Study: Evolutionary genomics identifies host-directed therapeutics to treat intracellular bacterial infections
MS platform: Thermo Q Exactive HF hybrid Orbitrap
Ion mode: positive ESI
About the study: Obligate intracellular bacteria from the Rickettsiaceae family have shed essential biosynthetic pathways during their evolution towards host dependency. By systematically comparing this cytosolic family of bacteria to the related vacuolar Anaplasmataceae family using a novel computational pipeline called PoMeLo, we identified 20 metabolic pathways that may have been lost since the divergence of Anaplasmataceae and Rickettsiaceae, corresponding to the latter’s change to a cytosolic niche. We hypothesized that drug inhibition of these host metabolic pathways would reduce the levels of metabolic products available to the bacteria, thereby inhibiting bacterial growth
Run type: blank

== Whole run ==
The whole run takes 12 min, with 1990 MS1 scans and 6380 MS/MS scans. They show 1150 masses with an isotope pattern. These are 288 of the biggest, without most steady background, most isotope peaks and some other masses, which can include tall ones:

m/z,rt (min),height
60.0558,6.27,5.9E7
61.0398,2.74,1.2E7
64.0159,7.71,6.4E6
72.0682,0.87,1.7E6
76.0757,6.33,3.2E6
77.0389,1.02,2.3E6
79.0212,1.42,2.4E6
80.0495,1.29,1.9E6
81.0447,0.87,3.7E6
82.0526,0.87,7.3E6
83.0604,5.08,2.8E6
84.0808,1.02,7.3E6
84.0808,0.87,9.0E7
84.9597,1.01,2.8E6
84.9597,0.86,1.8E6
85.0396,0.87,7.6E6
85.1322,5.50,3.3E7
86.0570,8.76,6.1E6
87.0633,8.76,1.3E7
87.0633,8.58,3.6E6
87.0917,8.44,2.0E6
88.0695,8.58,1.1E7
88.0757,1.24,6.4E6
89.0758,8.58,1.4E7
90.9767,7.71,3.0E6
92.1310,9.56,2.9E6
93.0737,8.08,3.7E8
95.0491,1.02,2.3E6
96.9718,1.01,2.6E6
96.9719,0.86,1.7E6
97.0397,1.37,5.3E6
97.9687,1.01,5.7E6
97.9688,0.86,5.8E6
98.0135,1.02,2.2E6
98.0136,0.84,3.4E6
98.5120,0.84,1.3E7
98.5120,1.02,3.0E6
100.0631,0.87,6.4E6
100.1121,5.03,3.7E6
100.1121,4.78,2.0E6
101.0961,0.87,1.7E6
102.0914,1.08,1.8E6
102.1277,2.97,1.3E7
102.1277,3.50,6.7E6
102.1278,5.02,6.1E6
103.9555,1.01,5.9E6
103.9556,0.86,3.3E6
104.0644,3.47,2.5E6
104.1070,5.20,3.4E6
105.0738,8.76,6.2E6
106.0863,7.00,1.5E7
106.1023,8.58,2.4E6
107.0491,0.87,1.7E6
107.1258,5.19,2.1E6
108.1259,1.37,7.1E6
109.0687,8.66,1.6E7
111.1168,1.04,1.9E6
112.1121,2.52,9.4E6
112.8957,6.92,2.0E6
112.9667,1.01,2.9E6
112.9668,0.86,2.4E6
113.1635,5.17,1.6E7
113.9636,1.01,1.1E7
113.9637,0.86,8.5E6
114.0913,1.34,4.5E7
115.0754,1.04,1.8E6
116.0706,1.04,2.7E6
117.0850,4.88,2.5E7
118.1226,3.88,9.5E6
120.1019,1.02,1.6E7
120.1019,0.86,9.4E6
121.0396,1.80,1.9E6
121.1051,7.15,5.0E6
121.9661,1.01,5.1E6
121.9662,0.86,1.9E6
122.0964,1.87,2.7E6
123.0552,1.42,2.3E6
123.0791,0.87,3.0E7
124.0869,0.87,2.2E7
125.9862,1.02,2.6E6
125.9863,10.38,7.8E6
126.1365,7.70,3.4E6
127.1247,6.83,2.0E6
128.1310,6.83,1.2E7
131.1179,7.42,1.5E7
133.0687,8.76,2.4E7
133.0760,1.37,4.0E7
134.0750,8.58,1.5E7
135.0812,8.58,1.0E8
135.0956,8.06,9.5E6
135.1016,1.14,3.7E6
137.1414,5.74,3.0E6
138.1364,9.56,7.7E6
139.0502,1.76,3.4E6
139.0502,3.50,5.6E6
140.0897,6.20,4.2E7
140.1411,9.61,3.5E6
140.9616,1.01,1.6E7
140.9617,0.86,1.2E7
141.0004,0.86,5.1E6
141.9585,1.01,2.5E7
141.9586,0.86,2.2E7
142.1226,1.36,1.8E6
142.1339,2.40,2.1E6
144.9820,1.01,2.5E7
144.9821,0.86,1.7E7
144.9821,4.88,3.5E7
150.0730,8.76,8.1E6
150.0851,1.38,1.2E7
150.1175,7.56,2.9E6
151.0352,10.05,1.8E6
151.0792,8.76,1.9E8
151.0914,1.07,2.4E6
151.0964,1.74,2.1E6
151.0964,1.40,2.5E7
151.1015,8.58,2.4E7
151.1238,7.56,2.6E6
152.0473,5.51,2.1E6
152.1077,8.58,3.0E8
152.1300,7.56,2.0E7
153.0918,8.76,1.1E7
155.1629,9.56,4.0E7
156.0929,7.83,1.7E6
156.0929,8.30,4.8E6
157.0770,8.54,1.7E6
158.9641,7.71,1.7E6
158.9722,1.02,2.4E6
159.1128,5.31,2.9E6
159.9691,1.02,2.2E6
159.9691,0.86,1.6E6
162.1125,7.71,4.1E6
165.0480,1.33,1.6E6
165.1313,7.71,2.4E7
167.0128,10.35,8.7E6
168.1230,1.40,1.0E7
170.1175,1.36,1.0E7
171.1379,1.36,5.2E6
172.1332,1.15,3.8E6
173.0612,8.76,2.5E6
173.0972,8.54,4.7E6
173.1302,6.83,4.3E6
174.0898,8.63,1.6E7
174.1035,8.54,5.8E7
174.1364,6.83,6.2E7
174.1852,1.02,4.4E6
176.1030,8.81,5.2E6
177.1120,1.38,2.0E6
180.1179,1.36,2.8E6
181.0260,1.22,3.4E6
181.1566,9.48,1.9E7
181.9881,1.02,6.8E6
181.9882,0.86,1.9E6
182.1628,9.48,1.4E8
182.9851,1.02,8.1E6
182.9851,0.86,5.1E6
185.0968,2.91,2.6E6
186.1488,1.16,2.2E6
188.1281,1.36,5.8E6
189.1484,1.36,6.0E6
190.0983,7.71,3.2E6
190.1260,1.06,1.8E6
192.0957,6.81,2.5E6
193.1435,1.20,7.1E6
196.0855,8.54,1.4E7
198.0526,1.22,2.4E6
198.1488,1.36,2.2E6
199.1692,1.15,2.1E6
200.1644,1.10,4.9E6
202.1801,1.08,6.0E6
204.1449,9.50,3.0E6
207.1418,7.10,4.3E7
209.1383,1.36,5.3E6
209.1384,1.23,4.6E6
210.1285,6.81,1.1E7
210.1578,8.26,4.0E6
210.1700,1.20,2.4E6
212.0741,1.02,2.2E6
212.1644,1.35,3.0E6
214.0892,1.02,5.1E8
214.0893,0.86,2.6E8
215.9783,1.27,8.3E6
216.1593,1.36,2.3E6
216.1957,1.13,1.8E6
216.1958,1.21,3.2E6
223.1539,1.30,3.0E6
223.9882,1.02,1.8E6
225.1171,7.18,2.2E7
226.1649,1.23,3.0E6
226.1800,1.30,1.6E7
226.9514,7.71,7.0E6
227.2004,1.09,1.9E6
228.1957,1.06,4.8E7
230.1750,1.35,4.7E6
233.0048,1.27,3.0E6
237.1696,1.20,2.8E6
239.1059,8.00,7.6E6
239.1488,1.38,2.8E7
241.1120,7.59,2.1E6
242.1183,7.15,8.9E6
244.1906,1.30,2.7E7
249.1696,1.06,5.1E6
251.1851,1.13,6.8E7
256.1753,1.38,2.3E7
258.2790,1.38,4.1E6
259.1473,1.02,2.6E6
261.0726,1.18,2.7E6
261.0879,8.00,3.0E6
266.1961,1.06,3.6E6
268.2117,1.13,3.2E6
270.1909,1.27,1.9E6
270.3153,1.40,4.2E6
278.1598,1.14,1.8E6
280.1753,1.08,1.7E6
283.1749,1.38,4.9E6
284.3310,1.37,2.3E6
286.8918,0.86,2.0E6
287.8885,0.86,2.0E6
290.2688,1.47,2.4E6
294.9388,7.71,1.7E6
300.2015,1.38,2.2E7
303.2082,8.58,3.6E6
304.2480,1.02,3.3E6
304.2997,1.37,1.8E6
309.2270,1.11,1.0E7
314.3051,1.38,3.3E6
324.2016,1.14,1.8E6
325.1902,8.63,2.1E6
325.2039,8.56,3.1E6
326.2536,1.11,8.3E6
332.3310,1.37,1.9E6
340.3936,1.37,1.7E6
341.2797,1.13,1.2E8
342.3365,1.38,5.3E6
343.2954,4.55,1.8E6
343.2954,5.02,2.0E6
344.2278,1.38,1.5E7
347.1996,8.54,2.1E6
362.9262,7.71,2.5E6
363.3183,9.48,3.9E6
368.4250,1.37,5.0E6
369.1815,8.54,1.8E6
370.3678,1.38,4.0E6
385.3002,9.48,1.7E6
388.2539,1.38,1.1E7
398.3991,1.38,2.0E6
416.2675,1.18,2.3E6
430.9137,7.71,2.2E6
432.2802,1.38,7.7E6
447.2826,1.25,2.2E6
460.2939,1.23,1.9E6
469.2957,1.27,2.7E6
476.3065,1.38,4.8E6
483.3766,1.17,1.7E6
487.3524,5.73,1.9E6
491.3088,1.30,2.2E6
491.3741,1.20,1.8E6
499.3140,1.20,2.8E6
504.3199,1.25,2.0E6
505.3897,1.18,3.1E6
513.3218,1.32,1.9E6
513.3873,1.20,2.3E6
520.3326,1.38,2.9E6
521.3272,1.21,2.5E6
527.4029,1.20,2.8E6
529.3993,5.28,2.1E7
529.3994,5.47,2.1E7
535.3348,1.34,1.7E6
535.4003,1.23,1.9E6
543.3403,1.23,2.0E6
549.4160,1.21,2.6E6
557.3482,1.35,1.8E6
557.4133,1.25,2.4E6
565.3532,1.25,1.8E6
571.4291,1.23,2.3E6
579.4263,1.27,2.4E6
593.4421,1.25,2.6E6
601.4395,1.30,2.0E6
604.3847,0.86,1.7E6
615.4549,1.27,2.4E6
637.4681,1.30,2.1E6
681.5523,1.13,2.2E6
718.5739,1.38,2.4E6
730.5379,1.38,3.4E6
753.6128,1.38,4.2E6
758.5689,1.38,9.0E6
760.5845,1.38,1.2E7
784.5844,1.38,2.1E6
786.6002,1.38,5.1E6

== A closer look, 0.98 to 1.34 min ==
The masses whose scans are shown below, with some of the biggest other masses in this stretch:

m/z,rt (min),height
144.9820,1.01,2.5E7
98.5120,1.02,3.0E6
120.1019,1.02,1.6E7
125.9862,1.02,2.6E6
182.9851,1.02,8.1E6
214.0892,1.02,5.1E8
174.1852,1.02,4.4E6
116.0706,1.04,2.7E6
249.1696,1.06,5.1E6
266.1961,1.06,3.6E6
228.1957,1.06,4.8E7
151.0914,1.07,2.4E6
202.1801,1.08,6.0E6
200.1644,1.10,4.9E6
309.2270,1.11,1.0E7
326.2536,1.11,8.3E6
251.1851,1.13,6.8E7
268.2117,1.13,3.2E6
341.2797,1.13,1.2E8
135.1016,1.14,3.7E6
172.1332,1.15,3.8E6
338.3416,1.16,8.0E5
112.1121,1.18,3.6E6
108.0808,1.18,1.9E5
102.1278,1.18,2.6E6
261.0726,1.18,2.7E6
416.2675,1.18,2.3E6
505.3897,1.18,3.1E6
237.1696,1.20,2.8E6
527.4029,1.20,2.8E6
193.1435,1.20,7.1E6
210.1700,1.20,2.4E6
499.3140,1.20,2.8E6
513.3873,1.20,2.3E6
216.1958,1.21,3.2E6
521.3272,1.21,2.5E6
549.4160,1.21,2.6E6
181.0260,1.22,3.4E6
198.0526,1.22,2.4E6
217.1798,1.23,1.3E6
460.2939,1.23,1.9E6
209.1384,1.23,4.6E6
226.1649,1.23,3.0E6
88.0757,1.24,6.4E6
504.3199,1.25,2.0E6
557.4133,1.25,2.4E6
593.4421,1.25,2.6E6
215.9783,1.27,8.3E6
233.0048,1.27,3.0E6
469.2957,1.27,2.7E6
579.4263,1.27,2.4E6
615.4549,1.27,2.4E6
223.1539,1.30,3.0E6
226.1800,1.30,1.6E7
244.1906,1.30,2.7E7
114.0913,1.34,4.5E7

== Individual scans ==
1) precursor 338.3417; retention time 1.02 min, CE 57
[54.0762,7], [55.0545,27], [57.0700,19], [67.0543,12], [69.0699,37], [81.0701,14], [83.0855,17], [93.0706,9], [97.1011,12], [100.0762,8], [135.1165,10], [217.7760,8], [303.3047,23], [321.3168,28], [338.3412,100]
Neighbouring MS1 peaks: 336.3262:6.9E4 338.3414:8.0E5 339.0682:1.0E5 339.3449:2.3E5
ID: A weak lead: FA 22:1 amide, C22H43NO, [M+H]+. Confidence 0.55.
Assigned peaks: 338.3412 C22H44NO+ precursor; 303.3047 C22H39+; 135.1165 C10H15+; 100.0762 C5H10NO+; 97.1011 C7H13+; 93.0706 C7H9+; 83.0855 C6H11+; 81.0701 C6H9+; 69.0699 C5H9+; 67.0543 C5H7+; 57.0700 C4H9+; 55.0545 C4H7+

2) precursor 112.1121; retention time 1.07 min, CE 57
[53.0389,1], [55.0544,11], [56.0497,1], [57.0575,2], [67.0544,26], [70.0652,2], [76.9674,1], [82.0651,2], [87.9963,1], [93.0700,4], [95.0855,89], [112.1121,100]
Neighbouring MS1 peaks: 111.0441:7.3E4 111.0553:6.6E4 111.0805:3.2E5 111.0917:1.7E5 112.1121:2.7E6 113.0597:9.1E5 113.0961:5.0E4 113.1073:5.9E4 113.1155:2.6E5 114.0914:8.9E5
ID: Ion formula C7H14N+; adduct and structure open. Confidence 1.00.
Assigned peaks: 112.1121 C7H14N+ precursor; 95.0855 C7H11+; 67.0544 C5H7+; 55.0544 C4H7+

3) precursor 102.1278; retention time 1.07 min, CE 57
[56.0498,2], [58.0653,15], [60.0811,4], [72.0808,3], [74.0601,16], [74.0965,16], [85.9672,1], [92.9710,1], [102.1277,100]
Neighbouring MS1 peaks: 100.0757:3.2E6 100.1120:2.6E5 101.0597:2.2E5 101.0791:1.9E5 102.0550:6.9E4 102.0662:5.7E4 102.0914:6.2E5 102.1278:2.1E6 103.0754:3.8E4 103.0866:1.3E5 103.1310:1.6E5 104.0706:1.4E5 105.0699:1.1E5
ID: Ion formula C6H16N+; adduct and structure open. Confidence 1.00.
Assigned peaks: 102.1277 C6H16N+ precursor; 74.0965 C4H12N+; 72.0808 C4H10N+; 60.0811 C3H10N+; 58.0653 C3H8N+

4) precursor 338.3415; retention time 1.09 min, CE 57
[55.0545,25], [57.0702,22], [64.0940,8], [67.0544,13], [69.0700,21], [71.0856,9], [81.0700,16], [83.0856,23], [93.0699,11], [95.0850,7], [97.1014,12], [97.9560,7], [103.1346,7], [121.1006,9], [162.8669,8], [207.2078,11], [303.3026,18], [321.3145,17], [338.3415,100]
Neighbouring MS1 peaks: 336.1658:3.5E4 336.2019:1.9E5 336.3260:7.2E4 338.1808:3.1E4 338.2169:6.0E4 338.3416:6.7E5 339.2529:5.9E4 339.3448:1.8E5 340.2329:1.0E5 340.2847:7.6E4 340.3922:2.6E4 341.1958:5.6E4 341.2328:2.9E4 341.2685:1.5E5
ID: Ion formula C22H44NO+; adduct and structure open. Confidence 1.00.
Assigned peaks: 338.3415 C22H44NO+ precursor; 321.3145 C22H41O+; 121.1006 C9H13+; 97.1014 C7H13+; 95.0850 C7H11+; 93.0699 C7H9+; 83.0856 C6H11+; 81.0700 C6H9+; 71.0856 C5H11+; 69.0700 C5H9+; 67.0544 C5H7+; 57.0702 C4H9+; 55.0545 C4H7+

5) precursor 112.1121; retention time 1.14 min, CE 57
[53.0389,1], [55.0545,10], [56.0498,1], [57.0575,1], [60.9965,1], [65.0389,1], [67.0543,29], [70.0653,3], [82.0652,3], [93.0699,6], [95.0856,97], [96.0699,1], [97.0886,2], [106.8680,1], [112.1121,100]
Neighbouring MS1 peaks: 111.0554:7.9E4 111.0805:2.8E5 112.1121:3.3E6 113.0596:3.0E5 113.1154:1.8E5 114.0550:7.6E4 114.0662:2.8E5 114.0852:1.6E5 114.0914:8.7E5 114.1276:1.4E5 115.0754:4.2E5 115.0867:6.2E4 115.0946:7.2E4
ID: Ion formula C7H14N+; adduct and structure open. Confidence 1.00.
Assigned peaks: 112.1121 C7H14N+ precursor; 95.0856 C7H11+; 67.0543 C5H7+; 55.0545 C4H7+

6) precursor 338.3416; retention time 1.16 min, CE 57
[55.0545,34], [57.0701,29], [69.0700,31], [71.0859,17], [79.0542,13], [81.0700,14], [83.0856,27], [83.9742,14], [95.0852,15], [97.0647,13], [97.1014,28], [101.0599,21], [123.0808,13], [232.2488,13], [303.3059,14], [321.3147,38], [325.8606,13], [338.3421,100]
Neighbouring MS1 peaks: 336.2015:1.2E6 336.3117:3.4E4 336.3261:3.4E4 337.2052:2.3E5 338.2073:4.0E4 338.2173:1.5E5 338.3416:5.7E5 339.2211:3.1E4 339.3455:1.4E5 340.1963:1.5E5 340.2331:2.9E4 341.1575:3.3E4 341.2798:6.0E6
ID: Ion formula C22H44NO+; adduct and structure open. Confidence 1.00.
Assigned peaks: 338.3421 C22H44NO+ precursor; 321.3147 C22H41O+; 123.0808 C8H11O+; 97.1014 C7H13+; 97.0647 C6H9O+; 95.0852 C7H11+; 83.0856 C6H11+; 81.0700 C6H9+; 79.0542 C6H7+; 71.0859 C5H11+; 69.0700 C5H9+; 57.0701 C4H9+; 55.0545 C4H7+

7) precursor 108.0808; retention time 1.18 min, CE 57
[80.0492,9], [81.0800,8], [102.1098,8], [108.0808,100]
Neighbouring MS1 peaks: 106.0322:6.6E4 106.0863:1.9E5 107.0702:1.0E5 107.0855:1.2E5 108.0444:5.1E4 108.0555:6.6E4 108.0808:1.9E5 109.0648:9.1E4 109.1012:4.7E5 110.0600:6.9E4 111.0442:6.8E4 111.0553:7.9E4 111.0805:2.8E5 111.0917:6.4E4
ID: Likely formula C7H9N ([M+H]+, ion C7H10N+).

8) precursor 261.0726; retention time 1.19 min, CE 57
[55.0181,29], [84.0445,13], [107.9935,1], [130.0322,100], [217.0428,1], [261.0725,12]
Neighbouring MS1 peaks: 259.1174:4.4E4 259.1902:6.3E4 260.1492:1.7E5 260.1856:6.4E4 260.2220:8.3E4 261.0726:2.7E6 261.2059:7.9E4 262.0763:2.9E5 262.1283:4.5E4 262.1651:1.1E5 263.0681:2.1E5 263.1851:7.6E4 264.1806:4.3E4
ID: Best ion formula, uncertain: C10H17N2O2S2+. Confidence 0.81. Class: Carboxylic acids and derivatives.
Assigned peaks: 261.0725 C10H17N2O2S2+ precursor; 130.0322 C5H8NOS+; 84.0445 C4H6NO+; 55.0181 C3H3O+

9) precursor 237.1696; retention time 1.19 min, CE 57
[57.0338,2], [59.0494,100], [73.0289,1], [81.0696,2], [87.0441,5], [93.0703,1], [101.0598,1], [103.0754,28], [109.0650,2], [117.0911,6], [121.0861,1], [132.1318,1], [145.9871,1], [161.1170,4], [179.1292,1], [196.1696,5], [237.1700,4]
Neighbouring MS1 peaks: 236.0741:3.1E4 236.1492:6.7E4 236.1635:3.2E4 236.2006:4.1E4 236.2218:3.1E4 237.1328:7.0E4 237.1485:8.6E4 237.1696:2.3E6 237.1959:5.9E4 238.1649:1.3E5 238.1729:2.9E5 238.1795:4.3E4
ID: Likely formula C11H24O5 ([M+H]+, ion C11H25O5+). Confidence 0.98.
Assigned peaks: 237.1700 C11H25O5+ precursor; 161.1170 C8H17O3+; 117.0911 C6H13O2+; 103.0754 C5H11O2+; 87.0441 C4H7O2+; 59.0494 C3H7O+

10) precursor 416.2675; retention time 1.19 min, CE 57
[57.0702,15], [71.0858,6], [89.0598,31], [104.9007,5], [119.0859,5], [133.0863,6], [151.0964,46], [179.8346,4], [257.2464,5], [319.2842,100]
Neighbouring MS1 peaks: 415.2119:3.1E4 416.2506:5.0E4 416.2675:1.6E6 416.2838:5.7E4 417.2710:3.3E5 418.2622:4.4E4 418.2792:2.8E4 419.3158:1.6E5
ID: [M+NH4]+ of C18H38O7S; a weak lead is 2-[2-(2-dodecoxyethoxy)ethoxy]ethyl hydrogen sulfate, CCCCCCCCCCCCOCCOCCOCCOS(=O)(=O)O or something close to it. Confidence 0.67.
Assigned peaks: 319.2842 C18H39O4+; 151.0964 C6H15O4+; 133.0863 C6H13O3+; 119.0859 C9H11+; 89.0598 C4H9O2+; 71.0858 C5H11+; 57.0702 C4H9+

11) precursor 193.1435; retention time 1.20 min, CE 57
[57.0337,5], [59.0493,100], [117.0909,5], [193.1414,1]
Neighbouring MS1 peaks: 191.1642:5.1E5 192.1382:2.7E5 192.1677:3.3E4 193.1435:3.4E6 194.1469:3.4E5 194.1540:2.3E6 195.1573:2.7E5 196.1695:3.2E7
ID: Likely formula C9H20O4 ([M+H]+, ion C9H21O4+). Confidence 0.98. Class: Organooxygen compounds.
Assigned peaks: 193.1414 C9H21O4+ precursor; 117.0909 C6H13O2+; 59.0493 C3H7O+; 57.0337 C3H5O+
Candidates for C9H20O4 [M+H]+, with the chance of each: 2-[2-(2-hydroxypropoxy)propoxy]propan-1-ol, CC(O)COC(C)COC(C)CO: 0.21; 3-[3-(3-hydroxypropoxy)propoxy]propan-1-ol, OCCCOCCCOCCCO: 0.13; 1-[2-(2-hydroxypropoxy)propoxy]propan-2-ol, CC(O)COCC(C)OCC(C)O: 0.05; other: 0.61

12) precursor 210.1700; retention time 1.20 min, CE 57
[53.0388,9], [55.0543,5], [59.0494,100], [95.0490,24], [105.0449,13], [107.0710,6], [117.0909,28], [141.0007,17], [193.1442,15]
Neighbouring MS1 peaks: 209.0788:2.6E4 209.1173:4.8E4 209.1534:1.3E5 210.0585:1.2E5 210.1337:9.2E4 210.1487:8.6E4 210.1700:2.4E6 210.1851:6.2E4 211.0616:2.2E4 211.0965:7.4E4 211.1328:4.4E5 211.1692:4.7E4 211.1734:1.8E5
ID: Elutes with scan 11, and together they fit one molecule, C9H20O4, as [M+H]+ there and [M+NH4]+ here. The ion is then C9H24NO4+.
Assigned peaks: 193.1442 C9H21O4+; 117.0909 C6H13O2+; 107.0710 C4H11O3+; 95.0490 C6H7O+; 59.0494 C3H7O+; 55.0543 C4H7+; 53.0388 C4H5+

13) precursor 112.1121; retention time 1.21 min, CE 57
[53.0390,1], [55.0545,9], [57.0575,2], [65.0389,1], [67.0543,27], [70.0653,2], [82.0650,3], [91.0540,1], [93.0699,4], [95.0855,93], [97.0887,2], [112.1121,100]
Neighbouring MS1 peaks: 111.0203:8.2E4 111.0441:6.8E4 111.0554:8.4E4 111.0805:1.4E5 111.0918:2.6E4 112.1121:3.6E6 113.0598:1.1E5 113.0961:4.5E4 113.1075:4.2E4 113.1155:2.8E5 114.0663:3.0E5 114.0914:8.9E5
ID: Ion formula C7H14N+; adduct and structure open. Confidence 1.00.
Assigned peaks: 112.1121 C7H14N+ precursor; 95.0855 C7H11+; 67.0543 C5H7+; 55.0545 C4H7+

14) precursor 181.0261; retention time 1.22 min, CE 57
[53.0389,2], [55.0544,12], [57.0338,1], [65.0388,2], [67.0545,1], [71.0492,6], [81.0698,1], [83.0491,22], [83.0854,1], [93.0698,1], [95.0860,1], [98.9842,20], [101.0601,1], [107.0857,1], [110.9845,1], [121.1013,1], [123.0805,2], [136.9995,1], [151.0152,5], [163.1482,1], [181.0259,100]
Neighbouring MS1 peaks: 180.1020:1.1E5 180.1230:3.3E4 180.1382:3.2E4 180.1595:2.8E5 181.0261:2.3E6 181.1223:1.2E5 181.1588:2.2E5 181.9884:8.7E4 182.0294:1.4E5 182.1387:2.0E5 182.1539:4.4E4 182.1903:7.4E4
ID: Ion formula C5H10O5P+; adduct and structure open. Confidence 0.96.
Assigned peaks: 181.0259 C5H10O5P+ precursor; 151.0152 C4H8O4P+; 98.9842 H4O4P+; 83.0491 C5H7O+; 71.0492 C4H7O+; 65.0388 C5H5+; 57.0338 C3H5O+; 55.0544 C4H7+; 53.0389 C4H5+
Candidates for C5H9O5P [M+H]+, with the chance of each: O=P12OCC(CO)(CO1)CO2: 0.31; O=P1(O)OCC2(COC2)CO1 (in silico): 0.06; other: 0.63

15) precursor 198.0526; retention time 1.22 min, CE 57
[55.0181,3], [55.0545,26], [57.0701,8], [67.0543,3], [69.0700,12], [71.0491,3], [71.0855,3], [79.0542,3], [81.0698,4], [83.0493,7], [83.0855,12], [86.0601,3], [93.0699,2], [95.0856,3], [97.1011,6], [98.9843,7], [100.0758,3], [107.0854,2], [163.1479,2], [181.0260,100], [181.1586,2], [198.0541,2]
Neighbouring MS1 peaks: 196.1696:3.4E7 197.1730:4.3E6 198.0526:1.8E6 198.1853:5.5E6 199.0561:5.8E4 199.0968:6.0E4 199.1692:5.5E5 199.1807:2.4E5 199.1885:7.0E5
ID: Ion formula C5H13NO5P+; adduct and structure open. This ion alone may not settle the call. Confidence 0.94.
Assigned peaks: 198.0541 C5H13NO5P+ precursor; 181.0260 C5H10O5P+; 98.9843 H4O4P+; 83.0493 C5H7O+; 69.0700 C5H9+; 57.0701 C4H9+; 55.0545 C4H7+

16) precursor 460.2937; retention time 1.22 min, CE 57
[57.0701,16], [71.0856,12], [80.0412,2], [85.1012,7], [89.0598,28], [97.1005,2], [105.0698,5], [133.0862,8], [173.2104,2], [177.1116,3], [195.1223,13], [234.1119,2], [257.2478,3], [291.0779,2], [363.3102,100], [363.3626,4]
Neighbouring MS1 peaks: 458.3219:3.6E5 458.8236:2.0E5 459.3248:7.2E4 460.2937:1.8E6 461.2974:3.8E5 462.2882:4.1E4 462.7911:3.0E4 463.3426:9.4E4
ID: [M+NH4]+ of C20H42O8S; a weak lead is CCCCCCCCCCCCOCCOCCOCCOCCOS(=O)(=O)O or something close to it. Confidence 0.67. Class: Organic sulfuric acids and derivatives.
Assigned peaks: 363.3102 C20H43O5+; 195.1223 C8H19O5+; 133.0862 C6H13O3+; 105.0698 C8H9+; 89.0598 C4H9O2+; 85.1012 C6H13+; 71.0856 C5H11+; 57.0701 C4H9+

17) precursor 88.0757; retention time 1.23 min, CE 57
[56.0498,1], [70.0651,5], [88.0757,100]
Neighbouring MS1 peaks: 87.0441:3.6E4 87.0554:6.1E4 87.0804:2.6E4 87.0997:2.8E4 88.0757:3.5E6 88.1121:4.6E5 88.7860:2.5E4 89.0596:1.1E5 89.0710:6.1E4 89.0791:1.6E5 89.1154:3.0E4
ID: Likely formula C4H9NO ([M+H]+, ion C4H10NO+). A better scan would help confirm this. Confidence 0.86.
Assigned peaks: 88.0757 C4H10NO+ precursor; 70.0651 C4H8N+; 56.0498 C3H6N+
Candidates for C4H9NO [M+H]+, with the chance of each: 3-aminobutan-2-one, CC(=O)C(C)N: 0.12; Isobutyramide, CC(C)C(N)=O: 0.05; other: 0.83

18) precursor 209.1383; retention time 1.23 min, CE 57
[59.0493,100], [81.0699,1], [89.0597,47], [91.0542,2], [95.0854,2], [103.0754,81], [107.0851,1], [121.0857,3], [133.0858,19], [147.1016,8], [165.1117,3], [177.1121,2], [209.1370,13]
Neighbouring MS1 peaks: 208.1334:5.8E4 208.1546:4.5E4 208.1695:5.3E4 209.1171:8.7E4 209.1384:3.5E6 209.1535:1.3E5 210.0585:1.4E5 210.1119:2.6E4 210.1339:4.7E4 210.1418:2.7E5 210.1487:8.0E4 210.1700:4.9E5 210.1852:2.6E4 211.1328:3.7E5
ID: Ion formula C9H21O5+; adduct and structure open. Confidence 1.00. Class: Organooxygen compounds.
Assigned peaks: 209.1370 C9H21O5+ precursor; 147.1016 C7H15O3+; 133.0858 C6H13O3+; 103.0754 C5H11O2+; 89.0597 C4H9O2+; 59.0493 C3H7O+

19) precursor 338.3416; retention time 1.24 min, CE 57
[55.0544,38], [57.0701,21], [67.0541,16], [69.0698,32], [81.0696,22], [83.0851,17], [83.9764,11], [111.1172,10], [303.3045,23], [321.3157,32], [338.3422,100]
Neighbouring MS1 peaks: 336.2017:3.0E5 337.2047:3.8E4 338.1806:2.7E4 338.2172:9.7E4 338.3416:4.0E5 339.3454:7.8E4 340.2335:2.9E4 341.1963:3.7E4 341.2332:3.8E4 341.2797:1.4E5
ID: Ion formula C22H44NO+; adduct and structure open. Confidence 1.00. Class: Fatty Acyls.
Assigned peaks: 338.3422 C22H44NO+ precursor; 321.3157 C22H41O+; 303.3045 C22H39+; 111.1172 C8H15+; 83.0851 C6H11+; 81.0696 C6H9+; 69.0698 C5H9+; 67.0541 C5H7+; 57.0701 C4H9+; 55.0544 C4H7+

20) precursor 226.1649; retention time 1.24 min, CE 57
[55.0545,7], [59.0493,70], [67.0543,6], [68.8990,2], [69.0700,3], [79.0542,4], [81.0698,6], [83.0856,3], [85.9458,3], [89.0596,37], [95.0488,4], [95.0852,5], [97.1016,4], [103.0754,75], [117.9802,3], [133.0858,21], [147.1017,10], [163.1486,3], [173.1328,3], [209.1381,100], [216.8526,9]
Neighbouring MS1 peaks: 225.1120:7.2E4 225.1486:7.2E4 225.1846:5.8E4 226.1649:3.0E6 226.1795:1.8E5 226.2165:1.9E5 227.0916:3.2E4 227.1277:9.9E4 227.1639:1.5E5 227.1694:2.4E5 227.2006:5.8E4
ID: [M+NH4]+ of C9H20O5; a weak lead is COCCOCCOCCOCCO or something close to it. Confidence 0.52.
Assigned peaks: 209.1381 C9H21O5+; 147.1017 C7H15O3+; 133.0858 C6H13O3+; 103.0754 C5H11O2+; 95.0852 C7H11+; 89.0596 C4H9O2+; 81.0698 C6H9+; 79.0542 C6H7+; 67.0543 C5H7+; 59.0493 C3H7O+; 55.0545 C4H7+
Candidates for C9H20O5 [M+NH4]+, with the chance of each: COCCOCCOCCOCCO: 0.34; other: 0.66

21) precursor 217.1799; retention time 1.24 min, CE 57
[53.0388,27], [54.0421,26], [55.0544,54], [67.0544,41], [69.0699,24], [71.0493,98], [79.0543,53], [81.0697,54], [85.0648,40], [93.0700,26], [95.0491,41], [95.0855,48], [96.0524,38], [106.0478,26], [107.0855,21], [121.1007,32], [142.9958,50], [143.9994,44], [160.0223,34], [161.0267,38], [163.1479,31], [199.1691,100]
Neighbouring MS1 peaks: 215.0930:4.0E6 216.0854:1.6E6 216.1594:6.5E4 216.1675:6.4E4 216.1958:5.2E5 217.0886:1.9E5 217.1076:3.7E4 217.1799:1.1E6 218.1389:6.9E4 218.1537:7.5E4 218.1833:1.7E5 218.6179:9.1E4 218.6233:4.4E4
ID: Ion formula C12H25O3+; adduct and structure open. Confidence 0.97.
Assigned peaks: 199.1691 C12H23O2+; 163.1479 C12H19+; 121.1007 C9H13+; 107.0855 C8H11+; 95.0855 C7H11+; 95.0491 C6H7O+; 93.0700 C7H9+; 85.0648 C5H9O+; 81.0697 C6H9+; 79.0543 C6H7+; 71.0493 C4H7O+; 69.0699 C5H9+; 67.0544 C5H7+; 55.0544 C4H7+; 53.0388 C4H5+

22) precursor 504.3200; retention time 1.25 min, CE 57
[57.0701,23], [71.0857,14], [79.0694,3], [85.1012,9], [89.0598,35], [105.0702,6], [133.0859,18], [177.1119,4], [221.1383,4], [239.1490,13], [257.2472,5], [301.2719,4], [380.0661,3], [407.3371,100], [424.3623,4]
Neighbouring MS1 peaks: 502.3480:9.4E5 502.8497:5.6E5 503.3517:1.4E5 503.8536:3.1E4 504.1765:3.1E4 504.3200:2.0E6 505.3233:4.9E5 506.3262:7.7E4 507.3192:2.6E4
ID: Likely C12-alkyl-5-ethoxy-sulfate, CCCCCCCCCCCCOCCOCCOCCOCCOCCOS(=O)(=O)O or a close isomer (C22H46O9S, [M+NH4]+). Confidence 0.71.
Assigned peaks: 407.3371 C22H47O6+; 257.2472 C16H33O2+; 239.1490 C10H23O6+; 133.0859 C6H13O3+; 105.0702 C8H9+; 89.0598 C4H9O2+; 85.1012 C6H13+; 71.0857 C5H11+; 57.0701 C4H9+

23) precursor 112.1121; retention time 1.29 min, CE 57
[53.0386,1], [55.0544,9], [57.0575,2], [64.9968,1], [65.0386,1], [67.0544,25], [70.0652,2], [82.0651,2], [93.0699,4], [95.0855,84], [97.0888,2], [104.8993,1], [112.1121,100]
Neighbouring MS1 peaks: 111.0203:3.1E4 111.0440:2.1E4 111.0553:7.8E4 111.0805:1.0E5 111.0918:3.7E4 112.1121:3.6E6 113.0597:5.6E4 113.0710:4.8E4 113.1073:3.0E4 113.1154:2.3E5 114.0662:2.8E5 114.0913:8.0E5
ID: Ion formula C7H14N+; adduct and structure open. Confidence 1.00.
Assigned peaks: 112.1121 C7H14N+ precursor; 95.0855 C7H11+; 67.0544 C5H7+; 55.0544 C4H7+

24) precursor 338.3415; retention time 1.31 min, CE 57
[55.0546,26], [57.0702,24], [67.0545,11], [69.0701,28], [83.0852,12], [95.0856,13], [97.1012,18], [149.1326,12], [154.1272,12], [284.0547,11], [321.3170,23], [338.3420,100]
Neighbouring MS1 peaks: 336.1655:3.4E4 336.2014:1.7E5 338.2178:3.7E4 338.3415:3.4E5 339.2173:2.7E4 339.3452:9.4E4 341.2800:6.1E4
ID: Ion formula C22H44NO+; adduct and structure open. Confidence 1.00.
Assigned peaks: 338.3420 C22H44NO+ precursor; 149.1326 C11H17+; 97.1012 C7H13+; 95.0856 C7H11+; 83.0852 C6H11+; 69.0701 C5H9+; 67.0545 C5H7+; 57.0702 C4H9+; 55.0546 C4H7+

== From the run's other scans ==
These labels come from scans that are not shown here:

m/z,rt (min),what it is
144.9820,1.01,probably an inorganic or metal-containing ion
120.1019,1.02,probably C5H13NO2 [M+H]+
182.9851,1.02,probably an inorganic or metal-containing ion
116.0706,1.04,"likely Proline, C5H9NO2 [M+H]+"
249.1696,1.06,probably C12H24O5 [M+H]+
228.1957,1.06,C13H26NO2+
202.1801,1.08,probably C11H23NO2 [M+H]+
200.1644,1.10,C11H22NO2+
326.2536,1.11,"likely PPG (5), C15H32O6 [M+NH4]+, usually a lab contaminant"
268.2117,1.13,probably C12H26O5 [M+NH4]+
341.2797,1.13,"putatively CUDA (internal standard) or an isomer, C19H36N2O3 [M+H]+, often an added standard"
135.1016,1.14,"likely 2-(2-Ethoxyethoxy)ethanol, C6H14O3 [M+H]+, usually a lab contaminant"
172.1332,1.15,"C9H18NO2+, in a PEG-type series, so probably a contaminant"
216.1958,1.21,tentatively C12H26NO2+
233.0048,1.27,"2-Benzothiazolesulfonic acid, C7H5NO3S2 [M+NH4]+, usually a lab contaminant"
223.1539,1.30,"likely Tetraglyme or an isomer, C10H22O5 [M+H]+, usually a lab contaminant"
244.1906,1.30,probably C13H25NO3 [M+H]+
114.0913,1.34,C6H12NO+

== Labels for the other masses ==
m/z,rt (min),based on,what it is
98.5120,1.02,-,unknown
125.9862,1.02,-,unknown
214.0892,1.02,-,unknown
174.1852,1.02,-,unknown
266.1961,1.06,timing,probably [M+NH4]+ of the molecule that gives 249.1696 (C12H24O5)
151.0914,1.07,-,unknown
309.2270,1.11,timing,"probably [M+H]+ of the molecule that gives 326.2536 (likely PPG (5)), usually a lab contaminant"
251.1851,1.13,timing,probably [M+H]+ of the molecule that gives 268.2117 (C12H26O5)
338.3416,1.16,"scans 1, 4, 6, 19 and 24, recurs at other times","tentatively FA 22:1 amide, C22H43NO [M+H]+, usually a lab contaminant (perhaps background, or a peak's tail)"
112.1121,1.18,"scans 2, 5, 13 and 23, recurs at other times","C7H14N+ (perhaps background, or a peak's tail)"
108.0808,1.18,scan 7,probably C7H9N [M+H]+
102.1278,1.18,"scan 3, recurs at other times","C6H16N+ (perhaps background, or a peak's tail)"
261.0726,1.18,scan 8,tentatively C10H17N2O2S2+
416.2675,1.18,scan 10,"tentatively 2-[2-(2-dodecoxyethoxy)ethoxy]ethyl hydrogen sulfate or an isomer, C18H38O7S [M+NH4]+, usually a lab contaminant"
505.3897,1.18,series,"likely a PEG-type polymer or detergent, one of a series with steps of C2H4O"
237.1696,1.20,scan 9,probably C11H24O5 [M+H]+
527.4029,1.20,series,"likely a PEG-type polymer or detergent, one of a series with steps of C2H4O"
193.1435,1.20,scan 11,probably C9H20O4 [M+H]+
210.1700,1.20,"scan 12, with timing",probably [M+NH4]+ of the molecule that gives 193.1435 (C9H20O4)
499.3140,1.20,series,"likely a PEG-type polymer or detergent, one of a series with steps of C2H4O"
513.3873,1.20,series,"likely a PEG-type polymer or detergent, one of a series with steps of C2H4O"
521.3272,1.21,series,"likely a PEG-type polymer or detergent, one of a series with steps of C2H4O"
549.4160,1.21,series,"likely a PEG-type polymer or detergent, one of a series with steps of C2H4O"
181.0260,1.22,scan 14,C5H10O5P+
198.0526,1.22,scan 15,probably C5H13NO5P+
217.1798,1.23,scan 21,C12H25O3+
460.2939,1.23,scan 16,"tentatively CCCCCCCCCCCCOCCOCCOCCOCCOS(=O)(=O)O or an isomer, C20H42O8S [M+NH4]+, usually a lab contaminant"
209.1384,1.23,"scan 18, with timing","probably [M+H]+ of the molecule that gives 226.1649 (tentatively COCCOCCOCCOCCO or an isomer), usually a lab contaminant"
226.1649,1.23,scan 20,"tentatively COCCOCCOCCOCCO or an isomer, C9H20O5 [M+NH4]+, usually a lab contaminant"
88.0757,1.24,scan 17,probably C4H9NO [M+H]+
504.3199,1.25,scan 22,"likely C12-alkyl-5-ethoxy-sulfate or an isomer, C22H46O9S [M+NH4]+, usually a lab contaminant"
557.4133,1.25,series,"likely a PEG-type polymer or detergent, one of a series with steps of C2H4O"
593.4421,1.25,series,"likely a PEG-type polymer or detergent, one of a series with steps of C2H4O"
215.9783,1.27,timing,"probably [M+H]+ of the molecule that gives 233.0048 (2-Benzothiazolesulfonic acid), usually a lab contaminant"
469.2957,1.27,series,"likely a PEG-type polymer or detergent, one of a series with steps of C2H4O"
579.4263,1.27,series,"likely a PEG-type polymer or detergent, one of a series with steps of C2H4O"
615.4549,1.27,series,"likely a PEG-type polymer or detergent, one of a series with steps of C2H4O"
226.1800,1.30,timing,probably [M+H-H2O]+ of the molecule that gives 244.1906 (C13H25NO3)

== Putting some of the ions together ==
- At 1.06 min, 2 masses probably come from one molecule, C12H24O5: 249.1696 [M+H]+ and 266.1961 [M+NH4]+.
- At 1.11 min, 2 masses probably come from one molecule, likely PPG (5) (C15H32O6), usually a lab contaminant: 326.2536 [M+NH4]+ and 309.2270 [M+H]+.
- At 1.13 min, 2 masses probably come from one molecule, C12H26O5: 268.2117 [M+NH4]+ and 251.1851 [M+H]+.
- At 1.20 min, 2 masses probably come from one molecule, C9H20O4: 193.1435 [M+H]+ and 210.1700 [M+NH4]+.
- At 1.23 min, 2 masses probably come from one molecule, tentatively COCCOCCOCCOCCO or an isomer (C9H20O5), usually a lab contaminant: 226.1649 [M+NH4]+ and 209.1384 [M+H]+.
- At 1.27 min, 2 masses probably come from one molecule, 2-Benzothiazolesulfonic acid (C7H5NO3S2), usually a lab contaminant: 233.0048 [M+NH4]+ and 215.9783 [M+H]+.
- At 1.30 min, 2 masses probably come from one molecule, C13H25NO3: 244.1906 [M+H]+ and 226.1800 [M+H-H2O]+.